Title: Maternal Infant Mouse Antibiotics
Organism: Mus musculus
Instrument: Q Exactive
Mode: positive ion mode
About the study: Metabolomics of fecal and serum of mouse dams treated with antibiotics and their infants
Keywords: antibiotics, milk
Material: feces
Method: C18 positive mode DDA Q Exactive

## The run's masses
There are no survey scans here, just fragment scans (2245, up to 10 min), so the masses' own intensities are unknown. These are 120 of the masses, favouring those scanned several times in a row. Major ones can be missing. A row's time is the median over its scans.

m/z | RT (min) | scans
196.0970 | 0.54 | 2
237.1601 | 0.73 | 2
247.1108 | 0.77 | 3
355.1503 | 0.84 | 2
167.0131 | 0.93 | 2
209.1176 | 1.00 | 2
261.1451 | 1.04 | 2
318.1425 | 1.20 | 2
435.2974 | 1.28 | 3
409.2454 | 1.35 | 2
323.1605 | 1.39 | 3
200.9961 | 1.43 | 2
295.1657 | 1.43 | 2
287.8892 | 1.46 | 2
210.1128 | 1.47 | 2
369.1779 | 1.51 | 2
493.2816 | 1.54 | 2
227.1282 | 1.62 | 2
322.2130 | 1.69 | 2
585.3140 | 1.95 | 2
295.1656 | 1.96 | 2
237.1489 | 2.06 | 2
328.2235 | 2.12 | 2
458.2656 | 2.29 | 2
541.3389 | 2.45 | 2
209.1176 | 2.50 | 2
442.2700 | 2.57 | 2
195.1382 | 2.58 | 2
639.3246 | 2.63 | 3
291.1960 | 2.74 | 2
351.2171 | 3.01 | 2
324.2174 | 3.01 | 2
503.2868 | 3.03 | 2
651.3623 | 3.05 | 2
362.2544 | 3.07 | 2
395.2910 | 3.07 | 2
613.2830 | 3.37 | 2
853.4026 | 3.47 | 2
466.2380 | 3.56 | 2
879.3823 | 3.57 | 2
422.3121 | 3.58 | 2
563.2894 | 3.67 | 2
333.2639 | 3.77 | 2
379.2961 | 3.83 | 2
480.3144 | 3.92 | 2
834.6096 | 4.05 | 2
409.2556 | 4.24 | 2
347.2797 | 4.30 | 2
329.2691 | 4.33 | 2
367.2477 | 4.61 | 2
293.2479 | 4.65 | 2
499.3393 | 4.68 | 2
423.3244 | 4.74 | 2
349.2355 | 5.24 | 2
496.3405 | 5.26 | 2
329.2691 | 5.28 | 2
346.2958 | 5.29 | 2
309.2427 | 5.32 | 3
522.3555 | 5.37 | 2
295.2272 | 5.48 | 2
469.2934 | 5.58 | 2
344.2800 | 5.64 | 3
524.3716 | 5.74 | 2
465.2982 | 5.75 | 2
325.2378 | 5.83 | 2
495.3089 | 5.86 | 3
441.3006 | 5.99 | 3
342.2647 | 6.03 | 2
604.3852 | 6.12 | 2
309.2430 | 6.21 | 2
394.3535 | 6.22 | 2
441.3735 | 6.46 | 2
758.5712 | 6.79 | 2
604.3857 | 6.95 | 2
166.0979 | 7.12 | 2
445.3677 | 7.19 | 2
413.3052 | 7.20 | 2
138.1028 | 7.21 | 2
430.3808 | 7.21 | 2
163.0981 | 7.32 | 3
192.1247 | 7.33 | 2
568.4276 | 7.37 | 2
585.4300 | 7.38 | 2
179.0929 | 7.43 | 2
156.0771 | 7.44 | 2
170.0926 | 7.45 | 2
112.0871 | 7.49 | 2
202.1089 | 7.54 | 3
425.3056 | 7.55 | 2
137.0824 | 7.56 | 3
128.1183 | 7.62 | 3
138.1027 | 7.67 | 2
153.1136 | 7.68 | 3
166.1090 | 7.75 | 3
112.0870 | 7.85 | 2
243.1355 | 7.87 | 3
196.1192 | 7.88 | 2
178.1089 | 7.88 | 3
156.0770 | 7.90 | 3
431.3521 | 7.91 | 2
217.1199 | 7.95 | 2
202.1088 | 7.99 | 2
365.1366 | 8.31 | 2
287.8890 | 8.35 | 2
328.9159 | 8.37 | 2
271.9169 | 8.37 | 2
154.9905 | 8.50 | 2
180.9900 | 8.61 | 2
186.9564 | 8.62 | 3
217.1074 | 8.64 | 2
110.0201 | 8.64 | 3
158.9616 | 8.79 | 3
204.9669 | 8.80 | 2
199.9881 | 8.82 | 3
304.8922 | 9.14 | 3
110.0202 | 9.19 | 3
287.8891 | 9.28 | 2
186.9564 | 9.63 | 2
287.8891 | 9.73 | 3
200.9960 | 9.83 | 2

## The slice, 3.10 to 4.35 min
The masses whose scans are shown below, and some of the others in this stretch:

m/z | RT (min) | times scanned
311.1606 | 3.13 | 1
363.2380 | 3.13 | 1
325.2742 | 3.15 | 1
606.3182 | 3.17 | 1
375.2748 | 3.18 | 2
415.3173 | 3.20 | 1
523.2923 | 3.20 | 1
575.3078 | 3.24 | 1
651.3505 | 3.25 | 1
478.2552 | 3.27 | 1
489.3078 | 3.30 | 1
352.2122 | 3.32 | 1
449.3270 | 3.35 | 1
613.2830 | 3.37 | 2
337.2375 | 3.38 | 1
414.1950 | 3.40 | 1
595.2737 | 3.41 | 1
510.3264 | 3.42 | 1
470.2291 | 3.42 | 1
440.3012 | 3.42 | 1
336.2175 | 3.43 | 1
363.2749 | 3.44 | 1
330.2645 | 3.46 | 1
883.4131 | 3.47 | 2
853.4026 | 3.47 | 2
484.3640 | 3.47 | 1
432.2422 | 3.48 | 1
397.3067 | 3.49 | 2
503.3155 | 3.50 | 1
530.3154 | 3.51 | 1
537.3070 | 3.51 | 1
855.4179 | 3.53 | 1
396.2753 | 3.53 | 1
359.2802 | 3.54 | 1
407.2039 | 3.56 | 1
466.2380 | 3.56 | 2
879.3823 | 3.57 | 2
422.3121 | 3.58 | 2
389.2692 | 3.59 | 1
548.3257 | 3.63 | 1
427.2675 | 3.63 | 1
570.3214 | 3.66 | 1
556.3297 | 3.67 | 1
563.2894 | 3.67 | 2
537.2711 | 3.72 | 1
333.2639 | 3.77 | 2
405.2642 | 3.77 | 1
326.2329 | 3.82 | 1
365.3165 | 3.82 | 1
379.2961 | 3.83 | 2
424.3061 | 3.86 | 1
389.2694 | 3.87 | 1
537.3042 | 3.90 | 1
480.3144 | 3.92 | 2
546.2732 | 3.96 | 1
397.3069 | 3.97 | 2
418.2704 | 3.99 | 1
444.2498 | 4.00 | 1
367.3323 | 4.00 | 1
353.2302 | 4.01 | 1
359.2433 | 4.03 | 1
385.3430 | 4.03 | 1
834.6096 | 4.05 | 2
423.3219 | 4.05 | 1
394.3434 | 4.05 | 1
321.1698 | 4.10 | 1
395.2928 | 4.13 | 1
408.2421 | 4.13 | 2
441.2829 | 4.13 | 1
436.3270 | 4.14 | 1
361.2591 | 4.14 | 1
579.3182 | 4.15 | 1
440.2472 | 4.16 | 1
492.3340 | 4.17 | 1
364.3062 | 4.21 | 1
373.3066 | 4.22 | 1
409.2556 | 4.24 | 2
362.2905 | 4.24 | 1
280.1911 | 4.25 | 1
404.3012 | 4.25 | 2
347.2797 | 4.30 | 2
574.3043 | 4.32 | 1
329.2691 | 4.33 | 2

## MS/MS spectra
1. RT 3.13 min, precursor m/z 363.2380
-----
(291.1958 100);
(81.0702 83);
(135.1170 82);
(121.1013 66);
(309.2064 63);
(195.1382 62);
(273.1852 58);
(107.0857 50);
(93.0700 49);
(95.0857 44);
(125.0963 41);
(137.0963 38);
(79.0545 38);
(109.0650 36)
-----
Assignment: Likely formula C18H34O7 ([M+H]+, ion C18H35O7+). Estimated probability 0.96.
Peaks: m/z 79.0545 C6H7+ | m/z 81.0702 C6H9+ | m/z 93.0700 C7H9+ | m/z 95.0857 C7H11+ | m/z 107.0857 C8H11+ | m/z 109.0650 C7H9O+ | m/z 125.0963 C8H13O+ | m/z 135.1170 C10H15+ | m/z 137.0963 C9H13O+ | m/z 195.1382 C12H19O2+ | m/z 273.1852 C18H25O2+ | m/z 291.1958 C18H27O3+ | m/z 309.2064 C18H29O4+ loss of 3 H2O

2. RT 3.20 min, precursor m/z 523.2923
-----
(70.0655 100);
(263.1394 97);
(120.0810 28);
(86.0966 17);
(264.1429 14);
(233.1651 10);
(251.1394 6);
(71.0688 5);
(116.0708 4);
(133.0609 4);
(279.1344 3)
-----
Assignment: The ion is C29H39N4O5+. Estimated probability 0.99.
Peaks: m/z 70.0655 C4H8N+ | m/z 86.0966 C5H12N+ | m/z 116.0708 C5H10NO2+ | m/z 120.0810 C8H10N+ | m/z 233.1651 C14H21N2O+ | m/z 251.1394 C13H19N2O3+ | m/z 263.1394 C14H19N2O3+

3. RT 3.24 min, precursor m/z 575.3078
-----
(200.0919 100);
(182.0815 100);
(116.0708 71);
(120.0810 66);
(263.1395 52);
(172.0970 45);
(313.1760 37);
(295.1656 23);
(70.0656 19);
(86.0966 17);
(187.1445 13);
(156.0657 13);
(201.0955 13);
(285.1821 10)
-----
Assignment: Fragments with one fitting formula: 172.0970 C8H14NO3+, 156.0657 C7H10NO3+, 120.0810 C8H10N+, 116.0708 C5H10NO2+, 86.0966 C5H12N+, 70.0656 C4H8N+. Commonly read as 120.0810 (phenylalanine immonium), 86.0966 (leucine or isoleucine immonium), 70.0656 (proline immonium), though other structures fit. Candidate ion formulas, none certain: C29H43N4O8+ 0.21. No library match.

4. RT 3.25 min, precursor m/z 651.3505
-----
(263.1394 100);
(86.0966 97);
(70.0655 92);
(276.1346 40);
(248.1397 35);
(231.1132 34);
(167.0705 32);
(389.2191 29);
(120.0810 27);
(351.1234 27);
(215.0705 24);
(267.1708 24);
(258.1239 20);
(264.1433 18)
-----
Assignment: Likely formula C34H46N6O7 ([M+H]+, ion C34H47N6O7+). Estimated probability 0.99. Likely class: Polypeptides.
Peaks: m/z 70.0655 C4H8N+ | m/z 86.0966 C5H12N+ | m/z 120.0810 C8H10N+ | m/z 167.0705 C9H11O3+ | m/z 215.0705 C13H11O3+ | m/z 231.1132 C13H15N2O2+ | m/z 248.1397 C13H18N3O2+ | m/z 258.1239 C14H16N3O2+ | m/z 263.1394 C14H19N2O3+ | m/z 267.1708 C14H23N2O3+ | m/z 276.1346 C14H18N3O3+ | m/z 351.1234 C21H19O5+ | m/z 389.2191 C20H29N4O4+

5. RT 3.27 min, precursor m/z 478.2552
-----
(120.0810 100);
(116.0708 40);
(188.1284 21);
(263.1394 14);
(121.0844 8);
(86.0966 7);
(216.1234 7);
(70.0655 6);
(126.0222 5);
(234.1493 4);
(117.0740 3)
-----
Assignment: Likely formula C24H35N3O7 ([M+H]+, ion C24H36N3O7+). Estimated probability 0.97. Likely class: Carboxylic acids and derivatives.
Peaks: m/z 70.0655 C4H8N+ | m/z 86.0966 C5H12N+ | m/z 116.0708 C5H10NO2+ | m/z 120.0810 C8H10N+ | m/z 188.1284 C9H18NO3+ | m/z 216.1234 C10H18NO4+ | m/z 234.1493 C14H20NO2+ | m/z 263.1394 C14H19N2O3+

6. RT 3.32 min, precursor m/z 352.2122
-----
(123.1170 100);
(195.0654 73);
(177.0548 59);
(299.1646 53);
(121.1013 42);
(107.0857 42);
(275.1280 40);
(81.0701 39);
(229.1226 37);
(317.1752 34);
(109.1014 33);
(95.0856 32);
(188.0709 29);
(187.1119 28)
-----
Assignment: The ion is C19H30NO5+. Estimated probability 1.00.
Peaks: m/z 81.0701 C6H9+ | m/z 95.0856 C7H11+ | m/z 107.0857 C8H11+ | m/z 109.1014 C8H13+ | m/z 123.1170 C9H15+ | m/z 177.0548 C10H9O3+ | m/z 187.1119 C13H15O+ | m/z 188.0709 C11H10NO2+ | m/z 195.0654 C10H11O4+ | m/z 275.1280 C16H19O4+ | m/z 299.1646 C19H23O3+ loss of 2 H2O + NH3 | m/z 317.1752 C19H25O4+ loss of H2O + NH3

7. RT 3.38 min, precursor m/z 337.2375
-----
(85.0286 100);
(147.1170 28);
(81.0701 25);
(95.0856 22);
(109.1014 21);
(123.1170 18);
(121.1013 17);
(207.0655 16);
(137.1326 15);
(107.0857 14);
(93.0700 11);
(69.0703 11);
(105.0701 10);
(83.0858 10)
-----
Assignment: Likely formula C20H32O4 ([M+H]+, ion C20H33O4+). Estimated probability 0.75.
Peaks: m/z 69.0703 C5H9+ | m/z 81.0701 C6H9+ | m/z 83.0858 C6H11+ | m/z 85.0286 C4H5O2+ | m/z 93.0700 C7H9+ | m/z 95.0856 C7H11+ | m/z 105.0701 C8H9+ | m/z 107.0857 C8H11+ | m/z 109.1014 C8H13+ | m/z 123.1170 C9H15+ | m/z 137.1326 C10H17+ | m/z 147.1170 C11H15+

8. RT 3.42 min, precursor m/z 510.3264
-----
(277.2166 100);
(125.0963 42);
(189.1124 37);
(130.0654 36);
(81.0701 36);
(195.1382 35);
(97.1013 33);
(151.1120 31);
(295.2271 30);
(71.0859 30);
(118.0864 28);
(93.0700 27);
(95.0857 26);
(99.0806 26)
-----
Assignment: The ion is C24H48NO10+. Estimated probability 0.90.
Peaks: m/z 71.0859 C5H11+ | m/z 81.0701 C6H9+ | m/z 93.0700 C7H9+ | m/z 95.0857 C7H11+ | m/z 97.1013 C7H13+ | m/z 99.0806 C6H11O+ | m/z 125.0963 C8H13O+ | m/z 151.1120 C10H15O+ | m/z 189.1124 C9H17O4+ | m/z 195.1382 C12H19O2+ | m/z 277.2166 C18H29O2+

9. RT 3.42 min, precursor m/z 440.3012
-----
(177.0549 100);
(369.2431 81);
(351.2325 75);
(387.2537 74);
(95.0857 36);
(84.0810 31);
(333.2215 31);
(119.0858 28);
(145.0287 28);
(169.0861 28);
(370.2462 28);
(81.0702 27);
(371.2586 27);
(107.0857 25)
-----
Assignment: The ion is C24H42NO6+. Estimated probability 0.92. Likely class: Steroids and steroid derivatives.
Peaks: m/z 81.0702 C6H9+ | m/z 95.0857 C7H11+ | m/z 107.0857 C8H11+ | m/z 119.0858 C9H11+ | m/z 145.0287 C9H5O2+ | m/z 169.0861 C9H13O3+ | m/z 177.0549 C10H9O3+ | m/z 351.2325 C24H31O2+ | m/z 369.2431 C24H33O3+ | m/z 387.2537 C24H35O4+ loss of 2 H2O + NH3

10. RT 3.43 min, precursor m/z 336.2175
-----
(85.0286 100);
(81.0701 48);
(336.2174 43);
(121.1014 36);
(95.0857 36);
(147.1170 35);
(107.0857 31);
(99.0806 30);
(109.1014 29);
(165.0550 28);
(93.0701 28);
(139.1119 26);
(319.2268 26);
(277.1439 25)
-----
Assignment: The ion is C19H30NO4+. Estimated probability 0.98.
Peaks: m/z 81.0701 C6H9+ | m/z 85.0286 C4H5O2+ | m/z 93.0701 C7H9+ | m/z 95.0857 C7H11+ | m/z 99.0806 C6H11O+ | m/z 107.0857 C8H11+ | m/z 109.1014 C8H13+ | m/z 139.1119 C9H15O+ | m/z 147.1170 C11H15+ | m/z 165.0550 C9H9O3+ | m/z 277.1439 C16H21O4+ loss of C3H9N | m/z 336.2174 C19H30NO4+ precursor

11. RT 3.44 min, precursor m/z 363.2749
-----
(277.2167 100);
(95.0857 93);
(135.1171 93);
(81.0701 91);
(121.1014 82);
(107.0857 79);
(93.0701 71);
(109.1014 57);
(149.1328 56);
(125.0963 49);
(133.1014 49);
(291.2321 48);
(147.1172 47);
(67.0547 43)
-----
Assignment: Likely formula C19H38O6 ([M+H]+, ion C19H39O6+). Estimated probability 0.96. Likely class: Fatty Acyls.
Peaks: m/z 67.0547 C5H7+ | m/z 81.0701 C6H9+ | m/z 93.0701 C7H9+ | m/z 95.0857 C7H11+ | m/z 107.0857 C8H11+ | m/z 109.1014 C8H13+ | m/z 125.0963 C8H13O+ | m/z 133.1014 C10H13+ | m/z 135.1171 C10H15+ | m/z 147.1172 C11H15+ | m/z 149.1328 C11H17+ | m/z 277.2167 C18H29O2+ | m/z 291.2321 C19H31O2+

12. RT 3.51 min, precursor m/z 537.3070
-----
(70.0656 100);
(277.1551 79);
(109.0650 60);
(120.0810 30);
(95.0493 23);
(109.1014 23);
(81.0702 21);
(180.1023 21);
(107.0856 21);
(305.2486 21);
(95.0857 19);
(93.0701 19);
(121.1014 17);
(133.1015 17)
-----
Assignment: Fragments with one fitting formula: 133.1015 C10H13+, 120.0810 C8H10N+, 109.1014 C8H13+, 109.0650 C7H9O+, 107.0856 C8H11+, 95.0857 C7H11+, 95.0493 C6H7O+, 93.0701 C7H9+, 81.0702 C6H9+, 70.0656 C4H8N+. Commonly read as 120.0810 (phenylalanine immonium), 70.0656 (proline immonium), though other structures fit. No confident formula. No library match.

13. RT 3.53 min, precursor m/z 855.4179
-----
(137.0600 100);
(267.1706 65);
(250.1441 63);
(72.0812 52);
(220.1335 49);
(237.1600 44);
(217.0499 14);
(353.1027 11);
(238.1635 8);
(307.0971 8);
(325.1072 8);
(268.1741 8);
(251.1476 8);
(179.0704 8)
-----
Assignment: Fragments with one fitting formula: 137.0600 C8H9O2+, 72.0812 C4H10N+. No confident formula. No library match.

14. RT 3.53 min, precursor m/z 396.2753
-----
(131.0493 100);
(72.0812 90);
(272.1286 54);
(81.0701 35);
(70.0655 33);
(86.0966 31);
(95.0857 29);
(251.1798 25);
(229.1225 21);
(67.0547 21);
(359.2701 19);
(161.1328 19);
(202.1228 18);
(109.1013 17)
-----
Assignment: The ion is C22H38NO5+. Estimated probability 0.91.
Peaks: m/z 67.0547 C5H7+ | m/z 81.0701 C6H9+ | m/z 95.0857 C7H11+ | m/z 109.1013 C8H13+ | m/z 131.0493 C9H7O+ | m/z 161.1328 C12H17+ | m/z 202.1228 C13H16NO+ | m/z 251.1798 C19H23+

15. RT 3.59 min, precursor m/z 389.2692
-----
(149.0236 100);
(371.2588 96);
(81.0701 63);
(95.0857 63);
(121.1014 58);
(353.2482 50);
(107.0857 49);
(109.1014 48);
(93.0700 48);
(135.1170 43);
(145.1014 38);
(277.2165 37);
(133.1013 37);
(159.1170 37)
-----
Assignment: Neutral losses: H2O to 371.2588, 2 H2O to 353.2482. Fragments with one fitting formula: 159.1170 C12H15+, 145.1014 C11H13+, 135.1170 C10H15+, 133.1013 C10H13+, 109.1014 C8H13+, 107.0857 C8H11+, 95.0857 C7H11+, 93.0700 C7H9+, 81.0701 C6H9+. No confident formula. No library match.

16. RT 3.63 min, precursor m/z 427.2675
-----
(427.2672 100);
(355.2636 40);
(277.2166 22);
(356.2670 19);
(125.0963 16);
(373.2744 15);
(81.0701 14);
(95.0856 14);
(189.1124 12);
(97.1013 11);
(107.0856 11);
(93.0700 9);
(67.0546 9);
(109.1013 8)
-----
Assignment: The ion is C21H40NaO7+. Estimated probability 0.94. Likely class: Fatty Acyls. Another ion of the same compound would help confirm this.
Peaks: m/z 67.0546 C5H7+ | m/z 81.0701 C6H9+ | m/z 93.0700 C7H9+ | m/z 95.0856 C7H11+ | m/z 97.1013 C7H13+ | m/z 107.0856 C8H11+ | m/z 109.1013 C8H13+ | m/z 125.0963 C8H13O+ | m/z 189.1124 C9H17O4+ | m/z 277.2166 C18H29O2+ | m/z 427.2672 C21H40NaO7+ precursor

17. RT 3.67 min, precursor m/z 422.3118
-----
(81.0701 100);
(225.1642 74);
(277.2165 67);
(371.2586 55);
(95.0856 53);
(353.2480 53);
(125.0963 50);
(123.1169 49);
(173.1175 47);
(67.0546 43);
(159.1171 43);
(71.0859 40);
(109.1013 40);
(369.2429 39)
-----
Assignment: Likely the lipid MG 18:1;O3 (C21H40O7, [M+NH4]+). Estimated probability 0.79.
Peaks: m/z 67.0546 C5H7+ | m/z 71.0859 C5H11+ | m/z 81.0701 C6H9+ | m/z 95.0856 C7H11+ | m/z 109.1013 C8H13+ | m/z 123.1169 C9H15+ | m/z 125.0963 C8H13O+ | m/z 159.1171 C12H15+ | m/z 173.1175 C9H17O3+ | m/z 225.1642 C17H21+ | m/z 277.2165 C18H29O2+

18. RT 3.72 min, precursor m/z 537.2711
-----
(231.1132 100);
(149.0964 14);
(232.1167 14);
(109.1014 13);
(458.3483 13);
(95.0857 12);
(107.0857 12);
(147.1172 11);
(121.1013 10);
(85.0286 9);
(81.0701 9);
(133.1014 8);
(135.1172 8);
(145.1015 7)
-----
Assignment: Best ion formula, uncertain: C29H37N4O6+. Another ion of the same compound would help confirm this. Estimated probability 0.84.
Peaks: m/z 81.0701 C6H9+ | m/z 85.0286 C4H5O2+ | m/z 95.0857 C7H11+ | m/z 107.0857 C8H11+ | m/z 109.1014 C8H13+ | m/z 133.1014 C10H13+ | m/z 135.1172 C10H15+ | m/z 145.1015 C11H13+ | m/z 147.1172 C11H15+ | m/z 149.0964 C10H13O+ | m/z 231.1132 C13H15N2O2+

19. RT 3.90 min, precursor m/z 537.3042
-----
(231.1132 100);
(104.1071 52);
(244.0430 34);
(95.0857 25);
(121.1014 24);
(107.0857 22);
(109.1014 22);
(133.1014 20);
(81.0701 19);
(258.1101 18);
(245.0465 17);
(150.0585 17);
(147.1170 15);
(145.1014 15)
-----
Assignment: Best ion formula, uncertain: C28H42N4NaO5+. Another ion of the same compound would help confirm this. Estimated probability 0.74.
Peaks: m/z 81.0701 C6H9+ | m/z 95.0857 C7H11+ | m/z 104.1071 C5H14NO+ | m/z 107.0857 C8H11+ | m/z 109.1014 C8H13+ | m/z 133.1014 C10H13+ | m/z 145.1014 C11H13+ | m/z 147.1170 C11H15+ | m/z 231.1132 C13H15N2O2+ | m/z 258.1101 C13H17NNaO3+

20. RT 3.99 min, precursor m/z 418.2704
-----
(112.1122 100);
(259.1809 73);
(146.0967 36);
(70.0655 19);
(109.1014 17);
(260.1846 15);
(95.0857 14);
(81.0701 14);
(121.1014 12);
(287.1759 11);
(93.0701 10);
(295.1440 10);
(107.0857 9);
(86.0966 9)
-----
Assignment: Candidate ion formulas, none certain: C23H36N3O4+ 0.52. Top candidate: [M+H]+ of C23H35N3O4. Under C23H36N3O4+: peaks explained: 287.1759 C17H23N2O2+, 259.1809 C16H23N2O+, 146.0967 C10H12N+, 112.1122 C7H14N+, 109.1014 C8H13+, 107.0857 C8H11+, 95.0857 C7H11+, 93.0701 C7H9+, 86.0966 C5H12N+, 81.0701 C6H9+, 70.0655 C4H8N+. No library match.

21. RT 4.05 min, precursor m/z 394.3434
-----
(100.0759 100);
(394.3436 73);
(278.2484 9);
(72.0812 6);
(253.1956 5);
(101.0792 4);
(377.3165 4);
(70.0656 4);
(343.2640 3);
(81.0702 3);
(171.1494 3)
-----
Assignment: Likely formula C23H43N3O2 ([M+H]+, ion C23H44N3O2+). Estimated probability 0.93.
Candidates for C23H43N3O2 [M+H]+, with the chance of each: CCCCCC=CCC=CCCCC(=O)NCCCCNCCCNC(C)=O (in silico) 0.15 | something else 0.85
Peaks: m/z 72.0812 C4H10N+ | m/z 100.0759 C5H10NO+ | m/z 278.2484 C18H32NO+ | m/z 377.3165 C23H41N2O2+ loss of NH3 | m/z 394.3436 C23H44N3O2+ precursor

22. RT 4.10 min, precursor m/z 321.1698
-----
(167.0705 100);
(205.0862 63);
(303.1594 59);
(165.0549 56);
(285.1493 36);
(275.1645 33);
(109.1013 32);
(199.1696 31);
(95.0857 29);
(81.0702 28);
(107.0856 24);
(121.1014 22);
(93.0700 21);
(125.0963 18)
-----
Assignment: The ion is C18H25O5+. Estimated probability 0.93.
Peaks: m/z 81.0702 C6H9+ | m/z 93.0700 C7H9+ | m/z 95.0857 C7H11+ | m/z 107.0856 C8H11+ | m/z 109.1013 C8H13+ | m/z 125.0963 C8H13O+ | m/z 165.0549 C9H9O3+ | m/z 167.0705 C9H11O3+ | m/z 205.0862 C12H13O3+ | m/z 275.1645 C17H23O3+ loss of CH2O2 | m/z 285.1493 C18H21O3+ loss of 2 H2O | m/z 303.1594 C18H23O4+ loss of H2O

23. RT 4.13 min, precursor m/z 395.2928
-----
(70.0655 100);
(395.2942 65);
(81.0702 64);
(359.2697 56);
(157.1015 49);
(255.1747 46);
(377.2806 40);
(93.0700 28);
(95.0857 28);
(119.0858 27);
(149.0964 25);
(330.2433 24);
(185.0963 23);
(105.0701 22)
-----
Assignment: Fragments with one fitting formula: 157.1015 C12H13+, 149.0964 C10H13O+, 119.0858 C9H11+, 105.0701 C8H9+, 95.0857 C7H11+, 93.0700 C7H9+, 81.0702 C6H9+, 70.0655 C4H8N+. Commonly read as 70.0655 (proline immonium), though other structures fit. No confident formula. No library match.

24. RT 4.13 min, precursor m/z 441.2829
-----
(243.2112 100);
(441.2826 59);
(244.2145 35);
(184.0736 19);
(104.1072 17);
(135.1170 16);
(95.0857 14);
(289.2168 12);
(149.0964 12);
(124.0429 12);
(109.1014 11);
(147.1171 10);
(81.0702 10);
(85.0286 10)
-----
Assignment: The ion is C22H42NaO7+. Another ion of the same compound would help confirm this.

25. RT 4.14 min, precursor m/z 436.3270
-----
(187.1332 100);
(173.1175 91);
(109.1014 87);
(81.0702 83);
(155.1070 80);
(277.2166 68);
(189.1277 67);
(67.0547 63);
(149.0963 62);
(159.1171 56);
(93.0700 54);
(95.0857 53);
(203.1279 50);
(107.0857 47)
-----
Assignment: The ion is C22H46NO7+. Estimated probability 0.92.
Peaks: m/z 67.0547 C5H7+ | m/z 81.0702 C6H9+ | m/z 93.0700 C7H9+ | m/z 95.0857 C7H11+ | m/z 107.0857 C8H11+ | m/z 109.1014 C8H13+ | m/z 149.0963 C10H13O+ | m/z 155.1070 C9H15O2+ | m/z 159.1171 C12H15+ | m/z 173.1175 C9H17O3+ | m/z 187.1332 C10H19O3+ | m/z 189.1277 C13H17O+ | m/z 203.1279 C10H19O4+

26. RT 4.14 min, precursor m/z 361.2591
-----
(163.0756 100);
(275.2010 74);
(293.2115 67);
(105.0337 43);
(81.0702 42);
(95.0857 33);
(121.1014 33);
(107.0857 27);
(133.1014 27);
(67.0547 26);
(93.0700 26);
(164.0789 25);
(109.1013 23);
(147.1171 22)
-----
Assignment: Tentatively the lipid FA 18:1;O4 methyl ester (C19H36O6, [M+H]+). Estimated probability 0.57.
Peaks: m/z 67.0547 C5H7+ | m/z 81.0702 C6H9+ | m/z 93.0700 C7H9+ | m/z 95.0857 C7H11+ | m/z 105.0337 C7H5O+ | m/z 107.0857 C8H11+ | m/z 109.1013 C8H13+ | m/z 133.1014 C10H13+ | m/z 147.1171 C11H15+ | m/z 163.0756 C10H11O2+ | m/z 275.2010 C18H27O2+ | m/z 293.2115 C18H29O3+

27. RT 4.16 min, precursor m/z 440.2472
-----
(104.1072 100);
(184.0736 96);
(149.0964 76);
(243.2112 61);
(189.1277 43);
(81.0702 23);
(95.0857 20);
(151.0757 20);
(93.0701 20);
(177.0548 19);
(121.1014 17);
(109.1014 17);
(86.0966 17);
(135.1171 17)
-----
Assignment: Formula only (level 4): ion C23H38NO5S+; adduct uncertain.
Peaks: m/z 81.0702 C6H9+ | m/z 86.0966 C5H12N+ | m/z 93.0701 C7H9+ | m/z 95.0857 C7H11+ | m/z 104.1072 C5H14NO+ | m/z 109.1014 C8H13+ | m/z 135.1171 C10H15+ | m/z 149.0964 C10H13O+ | m/z 151.0757 C9H11O2+ | m/z 177.0548 C10H9O3+ | m/z 189.1277 C13H17O+ | m/z 243.2112 C18H27+

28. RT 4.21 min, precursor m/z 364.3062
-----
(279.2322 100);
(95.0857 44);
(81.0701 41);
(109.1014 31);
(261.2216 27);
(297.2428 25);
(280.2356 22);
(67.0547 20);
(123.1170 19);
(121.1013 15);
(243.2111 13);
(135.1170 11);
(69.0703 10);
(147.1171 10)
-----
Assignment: Likely formula C19H38O5 ([M+NH4]+, ion C19H42NO5+). Estimated probability 0.99. Likely class: Fatty Acyls.
Peaks: m/z 67.0547 C5H7+ | m/z 69.0703 C5H9+ | m/z 81.0701 C6H9+ | m/z 95.0857 C7H11+ | m/z 109.1014 C8H13+ | m/z 123.1170 C9H15+ | m/z 135.1170 C10H15+ | m/z 147.1171 C11H15+ | m/z 261.2216 C18H29O+ | m/z 279.2322 C18H31O2+ | m/z 297.2428 C18H33O3+

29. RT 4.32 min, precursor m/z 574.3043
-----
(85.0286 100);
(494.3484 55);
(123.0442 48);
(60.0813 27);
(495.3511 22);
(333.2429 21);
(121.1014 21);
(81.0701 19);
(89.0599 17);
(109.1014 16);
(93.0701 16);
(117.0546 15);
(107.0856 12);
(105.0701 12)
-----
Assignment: Likely formula C28H47NO9S ([M+H]+, ion C28H48NO9S+). A better scan would help confirm this. Estimated probability 0.87.
Candidates for C28H47NO9S [M+H]+, with the chance of each: C[N+](C)(C)CC(CC(=O)[O-])OC(=O)CCCCCCCCCCCCCCc1cc(O)cc(OS(=O)(=O)O)c1 (in silico) 0.18 | something else 0.82
Peaks: m/z 60.0813 C3H10N+ | m/z 81.0701 C6H9+ | m/z 85.0286 C4H5O2+ | m/z 89.0599 C4H9O2+ | m/z 93.0701 C7H9+ | m/z 105.0701 C8H9+ | m/z 107.0856 C8H11+ | m/z 109.1014 C8H13+ | m/z 117.0546 C5H9O3+ | m/z 123.0442 C7H7O2+ | m/z 333.2429 C21H33O3+ | m/z 494.3484 C28H48NO6+ loss of SO3

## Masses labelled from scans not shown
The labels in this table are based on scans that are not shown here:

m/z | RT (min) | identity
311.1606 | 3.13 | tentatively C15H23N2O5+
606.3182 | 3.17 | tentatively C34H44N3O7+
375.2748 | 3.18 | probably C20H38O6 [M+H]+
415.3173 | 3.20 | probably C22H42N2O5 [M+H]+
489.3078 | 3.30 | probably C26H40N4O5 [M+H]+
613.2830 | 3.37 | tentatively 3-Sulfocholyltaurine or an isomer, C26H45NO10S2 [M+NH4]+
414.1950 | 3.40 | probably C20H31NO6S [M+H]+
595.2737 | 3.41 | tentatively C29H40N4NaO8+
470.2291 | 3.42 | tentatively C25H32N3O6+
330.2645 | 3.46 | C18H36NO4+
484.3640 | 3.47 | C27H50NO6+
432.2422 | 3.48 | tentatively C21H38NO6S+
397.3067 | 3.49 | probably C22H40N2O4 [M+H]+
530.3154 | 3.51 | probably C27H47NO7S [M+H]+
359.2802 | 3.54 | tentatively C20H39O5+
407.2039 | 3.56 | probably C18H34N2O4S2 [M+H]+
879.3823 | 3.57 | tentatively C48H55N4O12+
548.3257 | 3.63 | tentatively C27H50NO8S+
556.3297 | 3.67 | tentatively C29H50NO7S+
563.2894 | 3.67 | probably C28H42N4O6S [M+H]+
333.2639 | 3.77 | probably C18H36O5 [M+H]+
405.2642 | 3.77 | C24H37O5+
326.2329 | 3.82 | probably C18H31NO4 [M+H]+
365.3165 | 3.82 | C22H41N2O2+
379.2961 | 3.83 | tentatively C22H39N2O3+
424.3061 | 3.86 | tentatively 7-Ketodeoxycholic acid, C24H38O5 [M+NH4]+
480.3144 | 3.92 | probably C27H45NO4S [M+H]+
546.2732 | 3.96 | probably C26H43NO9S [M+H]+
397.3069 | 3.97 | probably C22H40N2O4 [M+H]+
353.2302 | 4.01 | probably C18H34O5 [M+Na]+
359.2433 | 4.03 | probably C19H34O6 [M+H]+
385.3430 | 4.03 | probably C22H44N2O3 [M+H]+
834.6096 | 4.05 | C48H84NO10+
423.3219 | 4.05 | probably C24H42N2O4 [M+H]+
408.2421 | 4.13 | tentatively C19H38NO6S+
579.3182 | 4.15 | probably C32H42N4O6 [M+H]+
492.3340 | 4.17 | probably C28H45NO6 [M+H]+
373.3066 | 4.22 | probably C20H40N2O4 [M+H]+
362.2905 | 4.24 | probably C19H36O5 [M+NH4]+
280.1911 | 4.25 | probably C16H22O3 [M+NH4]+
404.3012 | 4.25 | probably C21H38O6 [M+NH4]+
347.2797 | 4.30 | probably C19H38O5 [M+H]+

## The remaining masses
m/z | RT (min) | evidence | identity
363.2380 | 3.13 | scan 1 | probably C18H34O7 [M+H]+
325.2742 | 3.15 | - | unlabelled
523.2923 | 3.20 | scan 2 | C29H39N4O5+
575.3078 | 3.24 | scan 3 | unlabelled
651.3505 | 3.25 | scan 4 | probably C34H46N6O7 [M+H]+
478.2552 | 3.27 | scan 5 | probably C24H35N3O7 [M+H]+
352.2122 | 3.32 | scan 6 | C19H30NO5+
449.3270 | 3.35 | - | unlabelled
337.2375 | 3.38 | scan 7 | probably C20H32O4 [M+H]+
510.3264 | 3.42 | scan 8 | C24H48NO10+
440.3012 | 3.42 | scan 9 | C24H42NO6+
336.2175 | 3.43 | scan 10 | C19H30NO4+
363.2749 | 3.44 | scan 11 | probably C19H38O6 [M+H]+
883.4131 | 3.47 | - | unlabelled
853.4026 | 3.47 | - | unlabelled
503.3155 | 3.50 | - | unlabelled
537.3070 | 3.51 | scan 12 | unlabelled
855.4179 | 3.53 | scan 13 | unlabelled
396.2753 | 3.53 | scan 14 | C22H38NO5+
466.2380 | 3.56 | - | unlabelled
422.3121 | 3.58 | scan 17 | likely MG 18:1;O3, C21H40O7 [M+NH4]+
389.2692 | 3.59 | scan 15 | unlabelled
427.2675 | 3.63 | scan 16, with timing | probably [M+Na]+ of the molecule that gives 422.3121 (likely MG 18:1;O3)
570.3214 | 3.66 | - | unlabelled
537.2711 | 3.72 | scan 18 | tentatively C29H37N4O6+
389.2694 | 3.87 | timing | probably [M+H-H2O]+ of the molecule that gives 424.3061 (tentatively 7-Ketodeoxycholic acid)
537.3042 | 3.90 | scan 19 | tentatively C28H42N4NaO5+
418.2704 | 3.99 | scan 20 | unlabelled
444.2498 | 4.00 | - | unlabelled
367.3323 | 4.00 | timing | probably [M+H-H2O]+ of the molecule that gives 385.3430 (C22H44N2O3)
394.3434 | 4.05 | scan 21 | probably C23H43N3O2 [M+H]+
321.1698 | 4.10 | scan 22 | C18H25O5+
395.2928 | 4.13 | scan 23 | unlabelled
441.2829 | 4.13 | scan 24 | probably C22H42NaO7+
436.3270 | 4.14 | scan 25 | C22H46NO7+
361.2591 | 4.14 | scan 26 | tentatively FA 18:1;O4 methyl ester, C19H36O6 [M+H]+
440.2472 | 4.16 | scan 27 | C23H38NO5S+
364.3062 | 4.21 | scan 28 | probably C19H38O5 [M+NH4]+
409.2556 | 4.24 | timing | probably [M+Na]+ of the molecule that gives 404.3012 (C21H38O6)
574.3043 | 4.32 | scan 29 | probably C28H47NO9S [M+H]+
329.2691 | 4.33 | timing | probably [M+H-H2O]+ of the molecule that gives 347.2797 (C19H38O5)

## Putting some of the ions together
- At 3.58 min, 2 masses probably come from one molecule, likely MG 18:1;O3 (C21H40O7): 422.3121 [M+NH4]+ and 427.2675 [M+Na]+.
- At 3.86 min, 2 masses probably come from one molecule, tentatively 7-Ketodeoxycholic acid (C24H38O5): 424.3061 [M+NH4]+ and 389.2694 [M+H-H2O]+.
- At 4.03 min, 2 masses probably come from one molecule, C22H44N2O3: 385.3430 [M+H]+ and 367.3323 [M+H-H2O]+.
- At 4.25 min, 2 masses probably come from one molecule, C21H38O6: 404.3012 [M+NH4]+ and 409.2556 [M+Na]+.
- At 4.30 min, 2 masses probably come from one molecule, C19H38O5: 347.2797 [M+H]+ and 329.2691 [M+H-H2O]+.